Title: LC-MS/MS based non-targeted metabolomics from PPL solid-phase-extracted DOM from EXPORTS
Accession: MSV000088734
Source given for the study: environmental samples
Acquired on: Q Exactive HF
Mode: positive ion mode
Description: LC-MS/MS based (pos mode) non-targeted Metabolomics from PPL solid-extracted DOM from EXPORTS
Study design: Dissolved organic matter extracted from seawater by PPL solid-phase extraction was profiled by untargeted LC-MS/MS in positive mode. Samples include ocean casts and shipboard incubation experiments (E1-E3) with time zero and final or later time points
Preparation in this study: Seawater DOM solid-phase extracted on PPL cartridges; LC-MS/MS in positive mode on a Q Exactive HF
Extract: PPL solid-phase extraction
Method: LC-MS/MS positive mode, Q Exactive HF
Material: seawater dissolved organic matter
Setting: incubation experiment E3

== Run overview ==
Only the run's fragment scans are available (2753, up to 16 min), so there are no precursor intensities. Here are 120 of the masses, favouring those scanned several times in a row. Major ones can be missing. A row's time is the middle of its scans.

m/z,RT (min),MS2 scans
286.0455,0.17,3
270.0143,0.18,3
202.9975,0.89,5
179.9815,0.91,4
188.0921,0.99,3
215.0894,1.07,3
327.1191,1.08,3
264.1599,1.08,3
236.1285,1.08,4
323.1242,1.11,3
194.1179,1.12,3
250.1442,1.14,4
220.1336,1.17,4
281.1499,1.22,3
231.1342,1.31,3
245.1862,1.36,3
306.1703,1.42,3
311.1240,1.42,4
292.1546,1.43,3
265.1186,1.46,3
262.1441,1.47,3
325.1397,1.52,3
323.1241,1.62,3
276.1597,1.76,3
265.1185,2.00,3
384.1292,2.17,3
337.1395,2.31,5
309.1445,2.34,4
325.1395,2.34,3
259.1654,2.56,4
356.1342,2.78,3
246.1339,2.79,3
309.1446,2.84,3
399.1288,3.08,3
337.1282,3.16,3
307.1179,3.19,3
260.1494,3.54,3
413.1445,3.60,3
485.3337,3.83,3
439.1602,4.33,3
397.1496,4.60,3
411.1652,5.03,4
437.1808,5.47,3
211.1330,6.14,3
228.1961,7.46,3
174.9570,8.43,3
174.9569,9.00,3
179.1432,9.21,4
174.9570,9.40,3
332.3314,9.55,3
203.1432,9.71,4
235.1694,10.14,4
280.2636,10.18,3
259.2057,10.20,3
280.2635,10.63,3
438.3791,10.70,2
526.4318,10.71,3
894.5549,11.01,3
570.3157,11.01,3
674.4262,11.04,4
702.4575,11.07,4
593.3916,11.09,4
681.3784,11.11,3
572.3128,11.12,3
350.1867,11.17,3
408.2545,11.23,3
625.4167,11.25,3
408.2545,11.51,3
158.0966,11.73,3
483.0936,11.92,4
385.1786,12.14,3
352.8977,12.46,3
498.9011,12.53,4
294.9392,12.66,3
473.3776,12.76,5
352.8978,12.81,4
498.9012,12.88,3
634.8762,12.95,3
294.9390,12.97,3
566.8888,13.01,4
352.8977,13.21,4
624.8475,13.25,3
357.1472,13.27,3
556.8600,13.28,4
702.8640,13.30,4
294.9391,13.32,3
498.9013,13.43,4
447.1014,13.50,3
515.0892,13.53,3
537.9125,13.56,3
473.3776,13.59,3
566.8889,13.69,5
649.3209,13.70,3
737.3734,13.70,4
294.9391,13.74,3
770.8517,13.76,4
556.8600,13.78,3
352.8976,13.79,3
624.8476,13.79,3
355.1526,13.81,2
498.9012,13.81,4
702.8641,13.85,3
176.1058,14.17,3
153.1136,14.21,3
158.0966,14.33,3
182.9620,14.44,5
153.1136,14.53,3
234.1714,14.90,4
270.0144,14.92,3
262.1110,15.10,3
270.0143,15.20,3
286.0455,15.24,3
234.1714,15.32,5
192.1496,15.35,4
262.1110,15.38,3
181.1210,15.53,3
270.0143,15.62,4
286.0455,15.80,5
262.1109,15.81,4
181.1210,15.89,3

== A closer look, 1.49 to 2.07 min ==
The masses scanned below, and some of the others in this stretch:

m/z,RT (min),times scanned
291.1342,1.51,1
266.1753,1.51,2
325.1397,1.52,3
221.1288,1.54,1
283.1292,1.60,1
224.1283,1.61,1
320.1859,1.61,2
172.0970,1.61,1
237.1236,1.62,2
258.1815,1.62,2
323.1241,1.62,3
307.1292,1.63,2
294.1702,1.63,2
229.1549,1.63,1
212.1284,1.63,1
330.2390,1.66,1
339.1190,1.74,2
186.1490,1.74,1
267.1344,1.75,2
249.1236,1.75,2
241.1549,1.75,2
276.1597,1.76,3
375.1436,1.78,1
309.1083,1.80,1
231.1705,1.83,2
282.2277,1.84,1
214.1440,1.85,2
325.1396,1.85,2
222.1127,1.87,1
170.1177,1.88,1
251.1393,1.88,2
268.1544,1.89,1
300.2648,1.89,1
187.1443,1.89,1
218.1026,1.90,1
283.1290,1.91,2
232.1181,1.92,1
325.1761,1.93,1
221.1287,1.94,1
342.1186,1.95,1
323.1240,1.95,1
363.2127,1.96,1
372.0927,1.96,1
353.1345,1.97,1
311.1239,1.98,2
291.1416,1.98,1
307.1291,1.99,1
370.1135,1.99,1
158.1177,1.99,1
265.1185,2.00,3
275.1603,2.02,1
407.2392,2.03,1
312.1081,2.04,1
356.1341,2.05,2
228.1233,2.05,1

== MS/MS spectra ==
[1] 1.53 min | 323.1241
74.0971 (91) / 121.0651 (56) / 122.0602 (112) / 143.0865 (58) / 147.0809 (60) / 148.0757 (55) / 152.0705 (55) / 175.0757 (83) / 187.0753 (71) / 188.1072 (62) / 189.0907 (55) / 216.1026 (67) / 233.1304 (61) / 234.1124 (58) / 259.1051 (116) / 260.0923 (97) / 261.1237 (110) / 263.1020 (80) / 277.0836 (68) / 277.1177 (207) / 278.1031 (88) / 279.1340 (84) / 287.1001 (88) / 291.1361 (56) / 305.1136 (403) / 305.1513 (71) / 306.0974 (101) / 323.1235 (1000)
The ion is C15H19N2O6+. Estimated probability 0.99.
Peaks: 74.0971 C4H12N+; 121.0651 C8H9O+; 122.0602 C7H8NO+; 143.0865 C11H11+ (C4H8N2O6 lost); 147.0809 C10H11O+ (C5H8N2O5 lost); 148.0757 C9H10NO+ (C6H9NO5 lost); 152.0705 C8H10NO2+ (C7H9NO4 lost); 175.0757 C11H11O2+ (C4H8N2O4 lost); 187.0753 C12H11O2+ (C3H8N2O4 lost); 188.1072 C12H14NO+ (C3H5NO5 lost); 189.0907 C12H13O2+ (C3H6N2O4 lost); 216.1026 C13H14NO2+ (C2H5NO4 lost); 234.1124 C13H16NO3+ (C2H3NO3 lost); 259.1051 C11H17NO6+•; 260.0923 C14H14NO4+ (CH5NO2 lost); 261.1237 C14H17N2O3+ (CH2O3 lost); 277.0836 C13H13N2O5+ (C2H6O lost); 278.1031 C14H16NO5+ (CH3NO lost); 279.1340 C14H19N2O4+ (CO2 lost); 305.1136 C15H17N2O5+ (H2O lost); 306.0974 C15H16NO6+ (NH3 lost); 323.1235 precursor

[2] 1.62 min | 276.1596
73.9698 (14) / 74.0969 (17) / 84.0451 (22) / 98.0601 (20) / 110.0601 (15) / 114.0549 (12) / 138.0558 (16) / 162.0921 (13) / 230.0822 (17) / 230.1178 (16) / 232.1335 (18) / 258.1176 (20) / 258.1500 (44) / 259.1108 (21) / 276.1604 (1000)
The ion is C16H22NO3+. Estimated probability 0.96.
Peaks: 74.0969 C4H12N+; 84.0451 C4H6NO+ (C12H16O2 lost); 98.0601 C5H8NO+ (C11H14O2 lost); 110.0601 C6H8NO+ (C10H14O2 lost); 114.0549 C5H8NO2+ (C11H14O lost); 138.0558 C7H8NO2+ (C9H14O lost); 162.0921 C10H12NO+ (C6H10O2 lost); 230.1178 C14H16NO2+ (C2H6O lost); 232.1335 C14H18NO2+ (C2H4O lost); 258.1500 C16H20NO2+ (H2O lost); 276.1604 precursor

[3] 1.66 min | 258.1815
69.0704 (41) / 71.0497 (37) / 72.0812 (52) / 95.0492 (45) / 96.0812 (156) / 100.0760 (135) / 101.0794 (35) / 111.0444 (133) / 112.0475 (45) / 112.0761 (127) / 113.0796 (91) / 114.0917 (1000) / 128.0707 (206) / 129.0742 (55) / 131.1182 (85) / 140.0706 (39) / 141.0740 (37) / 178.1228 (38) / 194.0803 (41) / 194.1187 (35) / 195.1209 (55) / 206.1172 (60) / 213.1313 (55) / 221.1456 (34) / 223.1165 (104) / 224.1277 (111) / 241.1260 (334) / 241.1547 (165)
The ion is C12H24N3O3+. Estimated probability 0.99.
Peaks: 69.0704 C5H9+ (C7H15N3O3 lost); 72.0812 C4H10N+ (C8H14N2O3 lost); 95.0492 C6H7O+ (C6H17N3O2 lost); 96.0812 C6H10N+ (C6H14N2O3 lost); 100.0760 C5H10NO+ (C7H14N2O2 lost); 111.0444 C6H7O2+ (C6H17N3O lost); 112.0761 C6H10NO+ (C6H14N2O2 lost); 114.0917 C6H12NO+ (C6H12N2O2 lost); 128.0707 C6H10NO2+ (C6H14N2O lost); 131.1182 C6H15N2O+ (C6H9NO2 lost); 241.1547 C12H21N2O3+ (NH3 lost)

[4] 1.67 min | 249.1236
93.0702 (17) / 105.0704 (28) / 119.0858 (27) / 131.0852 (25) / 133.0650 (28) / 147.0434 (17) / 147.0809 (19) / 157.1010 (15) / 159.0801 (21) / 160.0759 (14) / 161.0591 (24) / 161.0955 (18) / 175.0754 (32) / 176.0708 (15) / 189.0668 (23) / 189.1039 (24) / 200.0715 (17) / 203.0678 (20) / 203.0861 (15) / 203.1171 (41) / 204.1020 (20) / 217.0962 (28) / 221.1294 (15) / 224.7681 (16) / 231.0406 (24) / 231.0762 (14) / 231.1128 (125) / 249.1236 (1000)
The ion is C13H17N2O3+. Estimated probability 0.91.
Peaks: 93.0702 C7H9+ (C6H8N2O3 lost); 105.0704 C8H9+ (C5H8N2O3 lost); 119.0858 C9H11+ (C4H6N2O3 lost); 131.0852 C10H11+ (C3H6N2O3 lost); 133.0650 C9H9O+ (C4H8N2O2 lost); 147.0809 C10H11O+ (C3H6N2O2 lost); 157.1010 C12H13+ (CH4N2O3 lost); 159.0801 C11H11O+ (C2H6N2O2 lost); 160.0759 C10H10NO+ (C3H7NO2 lost); 175.0754 C11H11O2+ (C2H6N2O lost); 176.0708 C10H10NO2+ (C3H7NO lost); 189.0668 C10H9N2O2+ (C3H8O lost); 189.1039 C11H13N2O+ (C2H4O2 lost); 200.0715 C12H10NO2+; 204.1020 C12H14NO2+ (CH3NO lost); 221.1294 C12H17N2O2+ (CO lost); 231.1128 C13H15N2O2+ (H2O lost); 249.1236 precursor

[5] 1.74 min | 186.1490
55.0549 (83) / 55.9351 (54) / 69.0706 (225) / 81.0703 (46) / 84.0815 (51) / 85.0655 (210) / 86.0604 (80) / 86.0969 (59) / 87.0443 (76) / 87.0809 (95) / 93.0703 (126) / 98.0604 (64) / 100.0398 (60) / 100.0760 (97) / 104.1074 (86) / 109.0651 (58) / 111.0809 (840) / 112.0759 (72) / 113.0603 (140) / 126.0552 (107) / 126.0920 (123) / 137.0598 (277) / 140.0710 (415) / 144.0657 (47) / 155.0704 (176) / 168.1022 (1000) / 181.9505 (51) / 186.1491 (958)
The ion is C10H20NO2+. Possibly formed in the source.

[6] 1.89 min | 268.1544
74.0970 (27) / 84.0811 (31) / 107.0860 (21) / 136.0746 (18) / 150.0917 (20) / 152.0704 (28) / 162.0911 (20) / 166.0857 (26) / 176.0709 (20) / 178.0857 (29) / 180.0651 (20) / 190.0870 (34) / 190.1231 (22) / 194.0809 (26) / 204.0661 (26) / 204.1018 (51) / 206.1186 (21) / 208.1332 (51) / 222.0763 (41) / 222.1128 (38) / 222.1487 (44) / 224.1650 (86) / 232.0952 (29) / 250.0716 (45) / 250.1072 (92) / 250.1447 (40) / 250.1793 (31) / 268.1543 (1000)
The ion is C14H22NO4+. Estimated probability 0.99.
Peaks: 74.0970 C4H12N+ (C10H10O4 lost); 84.0811 C5H10N+ (C9H12O4 lost); 107.0860 C8H11+ (C6H11NO4 lost); 150.0917 C9H12NO+ (C5H10O3 lost); 152.0704 C8H10NO2+ (C6H12O2 lost); 162.0911 C10H12NO+ (C4H10O3 lost); 190.0870 C11H12NO2+; 190.1231 C12H16NO+ (C2H6O3 lost); 194.0809 C10H12NO3+ (C4H10O lost); 204.1018 C12H14NO2+; 206.1186 C12H16NO2+ (C2H6O2 lost); 208.1332 C12H18NO2+ (C2H4O2 lost); 222.1128 C12H16NO3+ (C2H6O lost); 222.1487 C13H20NO2+ (CH2O2 lost); 224.1650 C13H22NO2+ (CO2 lost); 250.1447 C14H20NO3+ (H2O lost); 268.1543 precursor

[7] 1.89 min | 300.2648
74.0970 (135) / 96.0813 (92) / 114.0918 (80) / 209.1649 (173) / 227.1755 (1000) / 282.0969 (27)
Ion formula probably C16H34N3O2+. Estimated probability 0.67.
Peaks: 74.0970 C4H12N+; 96.0813 C6H10N+; 114.0918 C6H12NO+ (C10H22N2O lost); 227.1755 C12H23N2O2+ (C4H11N lost)

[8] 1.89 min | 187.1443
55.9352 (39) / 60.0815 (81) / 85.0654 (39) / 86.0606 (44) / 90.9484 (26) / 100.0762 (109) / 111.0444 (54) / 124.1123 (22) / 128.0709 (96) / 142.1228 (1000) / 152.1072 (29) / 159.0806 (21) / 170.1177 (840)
Tentatively N'-propylhexanediamide, CCCNC(=O)CCCCC(N)=O (C9H18N2O2, [M+H]+). Estimated probability 0.57. Class: Fatty Acyls.
Peaks: 60.0815 C3H10N+ (C6H9NO2 lost); 86.0606 C4H8NO+ (C5H11NO lost); 100.0762 C5H10NO+ (C4H9NO lost); 128.0709 C6H10NO2+ (C3H9N lost); 142.1228 C8H16NO+ (CH3NO lost); 170.1177 C9H16NO2+ (NH3 lost)
Candidates for C9H18N2O2 [M+H]+, with the chance of each: N'-propylhexanediamide, CCCNC(=O)CCCCC(N)=O 57%; something else 43%

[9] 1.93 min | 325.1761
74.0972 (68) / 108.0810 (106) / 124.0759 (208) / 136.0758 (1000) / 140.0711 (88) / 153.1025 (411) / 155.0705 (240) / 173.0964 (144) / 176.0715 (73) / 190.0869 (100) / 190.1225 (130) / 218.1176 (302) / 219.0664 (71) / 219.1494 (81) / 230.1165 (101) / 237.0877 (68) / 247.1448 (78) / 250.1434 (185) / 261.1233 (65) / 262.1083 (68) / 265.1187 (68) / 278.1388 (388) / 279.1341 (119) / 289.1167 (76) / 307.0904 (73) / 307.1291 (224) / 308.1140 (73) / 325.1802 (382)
Ion formula probably C16H25N2O5+. Estimated probability 0.60.
Peaks: 74.0972 C4H12N+; 108.0810 C7H10N+; 124.0759 C7H10NO+; 136.0758 C8H10NO+ (C8H15NO4 lost); 140.0711 C7H10NO2+ (C9H15NO3 lost); 153.1025 C8H13N2O+ (C8H12O4 lost); 155.0705 C8H11O3+ (C8H14N2O2 lost); 173.0964 C12H13O+ (C4H12N2O4 lost); 176.0715 C10H10NO2+ (C6H15NO3 lost); 190.0869 C11H12NO2+ (C5H13NO3 lost); 190.1225 C12H16NO+ (C4H9NO4 lost); 218.1176 C13H16NO2+ (C3H9NO3 lost); 219.1494 C13H19N2O+ (C3H6O4 lost); 237.0877 C11H13N2O4+ (C5H12O lost); 247.1448 C14H19N2O2+ (C2H6O3 lost); 262.1083 C14H16NO4+; 265.1187 C13H17N2O4+ (C3H8O lost); 278.1388 C15H20NO4+ (CH5NO lost); 279.1341 C14H19N2O4+ (C2H6O lost); 325.1802 precursor

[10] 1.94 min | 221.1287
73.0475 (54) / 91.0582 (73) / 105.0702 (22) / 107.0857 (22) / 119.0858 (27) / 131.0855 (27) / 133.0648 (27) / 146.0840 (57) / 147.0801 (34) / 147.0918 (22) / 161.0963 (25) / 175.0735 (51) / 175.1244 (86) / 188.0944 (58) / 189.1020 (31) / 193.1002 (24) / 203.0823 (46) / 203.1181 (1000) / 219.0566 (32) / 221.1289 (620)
C12H17N2O2+; most likely C12H16N2O2 as [M+H]+. No structure assigned. Estimated probability 0.86.
Peaks: 175.1244 C11H15N2+ (CH2O2 lost); 203.1181 C12H15N2O+ (H2O lost); 221.1289 precursor

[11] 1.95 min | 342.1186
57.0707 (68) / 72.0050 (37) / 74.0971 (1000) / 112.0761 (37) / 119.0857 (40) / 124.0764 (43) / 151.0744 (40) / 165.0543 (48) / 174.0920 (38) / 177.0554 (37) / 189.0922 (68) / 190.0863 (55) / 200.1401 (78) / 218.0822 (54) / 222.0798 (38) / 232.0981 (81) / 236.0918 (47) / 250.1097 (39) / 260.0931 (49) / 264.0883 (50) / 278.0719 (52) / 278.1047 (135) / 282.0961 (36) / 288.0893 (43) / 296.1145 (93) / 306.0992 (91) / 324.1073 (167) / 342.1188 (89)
C15H20NO8+; most likely C15H19NO8 as [M+H]+. No structure assigned. Estimated probability 0.87.
Peaks: 57.0707 C4H9+; 74.0971 C4H12N+; 119.0857 C9H11+; 124.0764 C7H10NO+; 165.0543 C9H9O3+ (C6H11NO5 lost); 189.0922 C12H13O2+ (C3H7NO6 lost); 190.0863 C11H12NO2+ (C4H8O6 lost); 218.0822 C12H12NO3+ (C3H8O5 lost); 232.0981 C13H14NO3+ (C2H6O5 lost); 236.0918 C12H14NO4+ (C3H6O4 lost); 260.0931 C14H14NO4+; 264.0883 C13H14NO5+ (C2H6O3 lost); 296.1145 C14H18NO6+ (CH2O2 lost); 306.0992 C15H16NO6+ (2 H2O lost); 342.1188 precursor

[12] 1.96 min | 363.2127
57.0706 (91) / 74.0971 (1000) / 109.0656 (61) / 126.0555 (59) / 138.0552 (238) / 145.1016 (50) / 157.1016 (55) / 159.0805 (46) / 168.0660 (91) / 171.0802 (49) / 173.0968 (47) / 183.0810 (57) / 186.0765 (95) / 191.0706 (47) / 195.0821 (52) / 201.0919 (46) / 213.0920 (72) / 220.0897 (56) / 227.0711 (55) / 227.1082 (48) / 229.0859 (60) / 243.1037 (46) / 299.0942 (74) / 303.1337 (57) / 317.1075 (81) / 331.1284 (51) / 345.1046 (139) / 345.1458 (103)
Small ions: 157.1016 C12H13+, 138.0552 C7H8NO2+, 126.0555 C6H8NO2+, 109.0656 C7H9O+, 74.0971 C4H12N+. Formula candidates: C16H31N2O7+ 0.25. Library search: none.

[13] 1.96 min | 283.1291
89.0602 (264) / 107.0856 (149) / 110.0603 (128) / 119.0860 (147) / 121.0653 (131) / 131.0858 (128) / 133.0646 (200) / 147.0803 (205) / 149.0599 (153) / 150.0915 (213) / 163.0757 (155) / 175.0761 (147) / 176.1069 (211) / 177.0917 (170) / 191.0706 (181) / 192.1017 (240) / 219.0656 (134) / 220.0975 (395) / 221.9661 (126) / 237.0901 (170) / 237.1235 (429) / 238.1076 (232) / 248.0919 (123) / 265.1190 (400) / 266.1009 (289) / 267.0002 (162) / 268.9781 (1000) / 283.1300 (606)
Ion formula probably C13H19N2O5+. Estimated probability 0.55.
Peaks: 89.0602 C4H9O2+ (C9H10N2O3 lost); 107.0856 C8H11+ (C5H8N2O5 lost); 110.0603 C6H8NO+ (C7H11NO4 lost); 119.0860 C9H11+ (C4H8N2O5 lost); 121.0653 C8H9O+ (C5H10N2O4 lost); 131.0858 C10H11+ (C3H8N2O5 lost); 133.0646 C9H9O+ (C4H10N2O4 lost); 147.0803 C10H11O+ (C3H8N2O4 lost); 149.0599 C9H9O2+ (C4H10N2O3 lost); 150.0915 C9H12NO+ (C4H7NO4 lost); 163.0757 C10H11O2+ (C3H8N2O3 lost); 175.0761 C11H11O2+ (C2H8N2O3 lost); 176.1069 C11H14NO+ (C2H5NO4 lost); 177.0917 C11H13O2+ (C2H6N2O3 lost); 191.0706 C11H11O3+ (C2H8N2O2 lost); 192.1017 C11H14NO2+ (C2H5NO3 lost); 219.0656 C12H11O4+; 220.0975 C12H14NO3+ (CH5NO2 lost); 237.1235 C12H17N2O3+ (CH2O2 lost); 238.1076 C12H16NO4+ (CH3NO lost); 248.0919 C13H14NO4+ (H2O + NH3 lost); 265.1190 C13H17N2O4+ (H2O lost); 283.1300 precursor

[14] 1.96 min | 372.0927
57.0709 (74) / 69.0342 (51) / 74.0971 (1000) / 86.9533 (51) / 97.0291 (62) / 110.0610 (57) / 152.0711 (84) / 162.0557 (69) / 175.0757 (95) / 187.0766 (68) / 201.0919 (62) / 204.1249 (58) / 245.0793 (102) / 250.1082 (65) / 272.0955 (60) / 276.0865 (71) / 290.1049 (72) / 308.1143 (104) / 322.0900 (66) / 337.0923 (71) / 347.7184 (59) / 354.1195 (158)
Formula candidates: C15H18NO10+ 0.88. If C15H18NO10+: fragments: 250.1082 C13H16NO4+, 201.0919 C13H13O2+, 187.0766 C12H11O2+, 175.0757 C11H11O2+, 162.0557 C9H8NO2+, 152.0711 C8H10NO2+, 97.0291 C5H5O2+, 69.0342 C4H5O+, 57.0709 C4H9+. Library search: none.

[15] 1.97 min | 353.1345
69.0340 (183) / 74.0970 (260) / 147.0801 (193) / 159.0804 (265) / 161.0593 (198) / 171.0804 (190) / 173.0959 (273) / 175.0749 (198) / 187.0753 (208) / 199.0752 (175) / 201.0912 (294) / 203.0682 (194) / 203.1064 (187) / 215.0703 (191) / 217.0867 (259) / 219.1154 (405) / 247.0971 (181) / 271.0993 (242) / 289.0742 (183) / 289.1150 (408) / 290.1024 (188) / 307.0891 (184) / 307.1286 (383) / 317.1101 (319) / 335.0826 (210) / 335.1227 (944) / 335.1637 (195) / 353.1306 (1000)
Small ions: 74.0970 C4H12N+, 69.0340 C4H5O+. Formula: undetermined. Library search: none.

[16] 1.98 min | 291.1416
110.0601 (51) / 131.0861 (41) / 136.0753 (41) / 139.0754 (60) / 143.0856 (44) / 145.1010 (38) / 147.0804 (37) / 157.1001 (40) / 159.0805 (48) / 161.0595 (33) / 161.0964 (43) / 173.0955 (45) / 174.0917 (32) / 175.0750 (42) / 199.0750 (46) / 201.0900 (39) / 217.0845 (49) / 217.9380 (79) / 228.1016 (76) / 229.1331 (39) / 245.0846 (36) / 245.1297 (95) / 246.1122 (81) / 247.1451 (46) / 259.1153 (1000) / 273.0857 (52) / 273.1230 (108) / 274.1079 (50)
Neutral losses: CH4O to 259.1153. Small ions: 110.0601 C6H8NO+. Formula: undetermined. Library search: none.

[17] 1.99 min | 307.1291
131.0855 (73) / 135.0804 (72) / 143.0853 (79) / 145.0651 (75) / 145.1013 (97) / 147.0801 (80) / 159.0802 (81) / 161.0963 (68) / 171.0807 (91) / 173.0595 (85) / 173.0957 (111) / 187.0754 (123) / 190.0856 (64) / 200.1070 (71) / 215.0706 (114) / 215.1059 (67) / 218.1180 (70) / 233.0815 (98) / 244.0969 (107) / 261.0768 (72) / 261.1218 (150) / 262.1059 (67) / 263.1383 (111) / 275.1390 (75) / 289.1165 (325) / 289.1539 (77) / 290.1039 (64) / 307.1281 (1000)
Neutral losses: NH3 to 290.1039. Small ions: 171.0807 C12H11O+, 161.0963 C11H13O+, 145.1013 C11H13+. Formula: undetermined. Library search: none.

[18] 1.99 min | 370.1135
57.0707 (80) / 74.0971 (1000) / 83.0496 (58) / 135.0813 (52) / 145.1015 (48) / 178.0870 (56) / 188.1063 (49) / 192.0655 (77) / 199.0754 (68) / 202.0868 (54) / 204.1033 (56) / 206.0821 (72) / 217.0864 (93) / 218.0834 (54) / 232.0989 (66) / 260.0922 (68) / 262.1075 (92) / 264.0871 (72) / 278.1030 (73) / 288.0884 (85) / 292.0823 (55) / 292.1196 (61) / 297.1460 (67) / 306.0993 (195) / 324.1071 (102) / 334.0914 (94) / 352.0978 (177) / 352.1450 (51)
C16H20NO9+; most likely C16H19NO9 as [M+H]+. No structure assigned. Estimated probability 0.71.
Peaks: 57.0707 C4H9+; 74.0971 C4H12N+; 83.0496 C5H7O+; 135.0813 C9H11O+; 145.1015 C11H13+; 178.0870 C10H12NO2+ (C6H8O7 lost); 192.0655 C10H10NO3+ (C6H10O6 lost); 199.0754 C13H11O2+ (C3H9NO7 lost); 202.0868 C12H12NO2+ (C4H8O7 lost); 204.1033 C12H14NO2+ (C4H6O7 lost); 206.0821 C11H12NO3+ (C5H8O6 lost); 217.0864 C13H13O3+ (C3H7NO6 lost); 260.0922 C14H14NO4+ (C2H6O5 lost); 262.1075 C14H16NO4+ (C2H4O5 lost); 264.0871 C13H14NO5+ (C3H6O4 lost); 278.1030 C14H16NO5+ (C2H4O4 lost); 288.0884 C15H14NO5+; 292.0823 C14H14NO6+ (C2H6O3 lost); 292.1196 C15H18NO5+ (CH2O4 lost); 306.0993 C15H16NO6+ (CH2O2 + H2O lost)

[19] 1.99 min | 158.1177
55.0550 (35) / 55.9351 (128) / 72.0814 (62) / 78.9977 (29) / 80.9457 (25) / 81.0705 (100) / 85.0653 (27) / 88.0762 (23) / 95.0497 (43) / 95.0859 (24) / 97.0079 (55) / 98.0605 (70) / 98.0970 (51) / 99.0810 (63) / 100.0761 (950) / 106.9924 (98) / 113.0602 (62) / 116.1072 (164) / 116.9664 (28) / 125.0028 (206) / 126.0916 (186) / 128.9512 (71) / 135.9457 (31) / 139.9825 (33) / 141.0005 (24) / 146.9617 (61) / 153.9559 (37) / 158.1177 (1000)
C8H16NO2+; most likely C8H15NO2 as [M+H]+. No structure assigned. Estimated probability 0.72.
Peaks: 72.0814 C4H10N+ (C4H6O2 lost); 81.0705 C6H9+ (C2H7NO2 lost); 95.0497 C6H7O+; 98.0605 C5H8NO+ (C3H8O lost); 98.0970 C6H12N+ (C2H4O2 lost); 99.0810 C6H11O+ (C2H5NO lost); 100.0761 C5H10NO+ (C3H6O lost); 113.0602 C6H9O2+ (C2H7N lost); 116.1072 C6H14NO+ (C2H2O lost); 126.0916 C7H12NO+ (CH4O lost); 158.1177 precursor

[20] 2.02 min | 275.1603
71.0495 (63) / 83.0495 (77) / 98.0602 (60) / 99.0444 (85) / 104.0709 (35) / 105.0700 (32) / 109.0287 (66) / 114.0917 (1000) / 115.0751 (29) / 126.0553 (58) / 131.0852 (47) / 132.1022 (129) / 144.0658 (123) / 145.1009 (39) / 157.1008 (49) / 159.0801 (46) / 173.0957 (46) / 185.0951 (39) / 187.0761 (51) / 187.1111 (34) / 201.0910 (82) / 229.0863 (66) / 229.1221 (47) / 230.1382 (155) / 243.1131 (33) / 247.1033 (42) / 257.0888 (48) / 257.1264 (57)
C12H23N2O5+; most likely C12H22N2O5 as [M+H]+. No structure assigned. Estimated probability 0.82.
Peaks: 71.0495 C4H7O+; 83.0495 C5H7O+ (C7H16N2O4 lost); 98.0602 C5H8NO+ (C7H15NO4 lost); 99.0444 C5H7O2+ (C7H16N2O3 lost); 109.0287 C6H5O2+; 114.0917 C6H12NO+ (C6H11NO4 lost); 126.0553 C6H8NO2+ (C6H15NO3 lost); 131.0852 C10H11+; 132.1022 C6H14NO2+ (C6H9NO3 lost); 144.0658 C6H10NO3+ (C6H13NO2 lost); 159.0801 C11H11O+

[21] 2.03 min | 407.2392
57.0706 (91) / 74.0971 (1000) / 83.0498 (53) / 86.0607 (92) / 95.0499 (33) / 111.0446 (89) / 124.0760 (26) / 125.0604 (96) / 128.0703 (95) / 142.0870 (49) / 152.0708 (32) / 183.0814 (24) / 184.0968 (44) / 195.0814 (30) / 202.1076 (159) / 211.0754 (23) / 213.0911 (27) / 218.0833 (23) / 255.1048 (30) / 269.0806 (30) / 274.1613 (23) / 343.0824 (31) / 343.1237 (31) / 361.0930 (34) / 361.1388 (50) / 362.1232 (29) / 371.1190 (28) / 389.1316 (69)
Ion formula probably C18H35N2O8+. Another ion of the same compound would help confirm this. Estimated probability 0.51.
Peaks: 57.0706 C4H9+; 74.0971 C4H12N+; 83.0498 C5H7O+; 86.0607 C4H8NO+; 111.0446 C6H7O2+; 125.0604 C7H9O2+; 128.0703 C6H10NO2+; 142.0870 C7H12NO2+; 184.0968 C9H14NO3+; 202.1076 C9H16NO4+

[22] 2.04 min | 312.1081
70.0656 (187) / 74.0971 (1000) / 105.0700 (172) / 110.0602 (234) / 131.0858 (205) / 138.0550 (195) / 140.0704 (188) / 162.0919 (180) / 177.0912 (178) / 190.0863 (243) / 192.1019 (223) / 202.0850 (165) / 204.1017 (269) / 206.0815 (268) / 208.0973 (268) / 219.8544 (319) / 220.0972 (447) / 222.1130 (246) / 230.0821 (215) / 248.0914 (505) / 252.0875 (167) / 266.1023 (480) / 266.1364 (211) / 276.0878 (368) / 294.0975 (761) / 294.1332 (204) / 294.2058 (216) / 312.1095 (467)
C14H18NO7+; most likely C14H17NO7 as [M+H]+. No structure assigned. Estimated probability 0.82.
Peaks: 70.0656 C4H8N+; 74.0971 C4H12N+; 105.0700 C8H9+; 110.0602 C6H8NO+; 131.0858 C10H11+ (C4H7NO7 lost); 138.0550 C7H8NO2+ (C7H10O5 lost); 140.0704 C7H10NO2+ (C7H8O5 lost); 162.0919 C10H12NO+ (C4H6O6 lost); 177.0912 C11H13O2+ (C3H5NO5 lost); 190.0863 C11H12NO2+ (C3H6O5 lost); 192.1019 C11H14NO2+ (C3H4O5 lost); 206.0815 C11H12NO3+ (C3H6O4 lost); 208.0973 C11H14NO3+ (C3H4O4 lost); 220.0972 C12H14NO3+ (C2H4O4 lost); 222.1130 C12H16NO3+ (C2H2O4 lost); 230.0821 C13H12NO3+; 252.0875 C12H14NO5+ (C2H4O2 lost); 276.0878 C14H14NO5+ (2 H2O lost); 294.0975 C14H16NO6+ (H2O lost); 312.1095 precursor

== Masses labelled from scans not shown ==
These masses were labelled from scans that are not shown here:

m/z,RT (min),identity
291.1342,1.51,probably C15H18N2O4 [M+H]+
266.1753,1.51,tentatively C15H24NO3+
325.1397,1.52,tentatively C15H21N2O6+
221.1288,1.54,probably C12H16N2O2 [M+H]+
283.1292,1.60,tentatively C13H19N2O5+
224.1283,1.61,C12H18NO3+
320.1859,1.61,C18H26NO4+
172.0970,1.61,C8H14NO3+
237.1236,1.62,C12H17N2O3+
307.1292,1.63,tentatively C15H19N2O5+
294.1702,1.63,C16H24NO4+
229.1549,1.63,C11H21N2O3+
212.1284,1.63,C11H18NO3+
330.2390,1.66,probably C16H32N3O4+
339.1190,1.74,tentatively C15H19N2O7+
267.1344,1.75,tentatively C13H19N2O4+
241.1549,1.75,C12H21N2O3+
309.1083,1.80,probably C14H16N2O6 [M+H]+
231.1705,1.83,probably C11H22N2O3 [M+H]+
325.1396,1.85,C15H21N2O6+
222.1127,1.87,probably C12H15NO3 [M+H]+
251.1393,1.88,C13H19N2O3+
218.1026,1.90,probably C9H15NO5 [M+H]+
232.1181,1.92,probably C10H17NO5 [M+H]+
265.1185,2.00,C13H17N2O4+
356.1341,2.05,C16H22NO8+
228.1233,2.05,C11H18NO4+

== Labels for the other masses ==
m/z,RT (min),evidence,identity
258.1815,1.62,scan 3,C12H24N3O3+
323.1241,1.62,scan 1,C15H19N2O6+
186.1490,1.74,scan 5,probably C10H20NO2+
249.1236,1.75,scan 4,C13H17N2O3+
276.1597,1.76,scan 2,C16H22NO3+
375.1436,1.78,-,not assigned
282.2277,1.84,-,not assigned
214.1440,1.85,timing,probably [M+H-NH3]+ of the molecule that gives 231.1705 (C11H22N2O3)
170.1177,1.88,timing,"probably [M+H-NH3]+ of the molecule that gives 187.1443 (tentatively N'-propylhexanediamide), usually a lab contaminant"
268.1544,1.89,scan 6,C14H22NO4+
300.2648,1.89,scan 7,tentatively C16H34N3O2+
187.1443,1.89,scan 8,"tentatively N'-propylhexanediamide, C9H18N2O2 [M+H]+, usually a lab contaminant"
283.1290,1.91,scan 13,tentatively C13H19N2O5+
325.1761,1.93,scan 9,tentatively C16H25N2O5+
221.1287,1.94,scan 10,probably C12H16N2O2 [M+H]+
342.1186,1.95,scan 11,probably C15H19NO8 [M+H]+
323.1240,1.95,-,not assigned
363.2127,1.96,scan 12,not assigned
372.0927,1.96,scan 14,not assigned
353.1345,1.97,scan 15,not assigned
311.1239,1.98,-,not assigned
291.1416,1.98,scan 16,not assigned
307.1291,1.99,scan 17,not assigned
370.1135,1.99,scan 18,probably C16H19NO9 [M+H]+
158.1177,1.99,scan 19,probably C8H15NO2 [M+H]+
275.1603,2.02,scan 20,probably C12H22N2O5 [M+H]+
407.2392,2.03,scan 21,tentatively C18H35N2O8+
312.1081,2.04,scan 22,probably C14H17NO7 [M+H]+

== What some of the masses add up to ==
- At 1.83 min, 2 masses probably come from one molecule, C11H22N2O3: 231.1705 [M+H]+ and 214.1440 [M+H-NH3]+.
- At 1.89 min, 2 masses probably come from one molecule, tentatively N'-propylhexanediamide (C9H18N2O2), usually a lab contaminant: 187.1443 [M+H]+ and 170.1177 [M+H-NH3]+.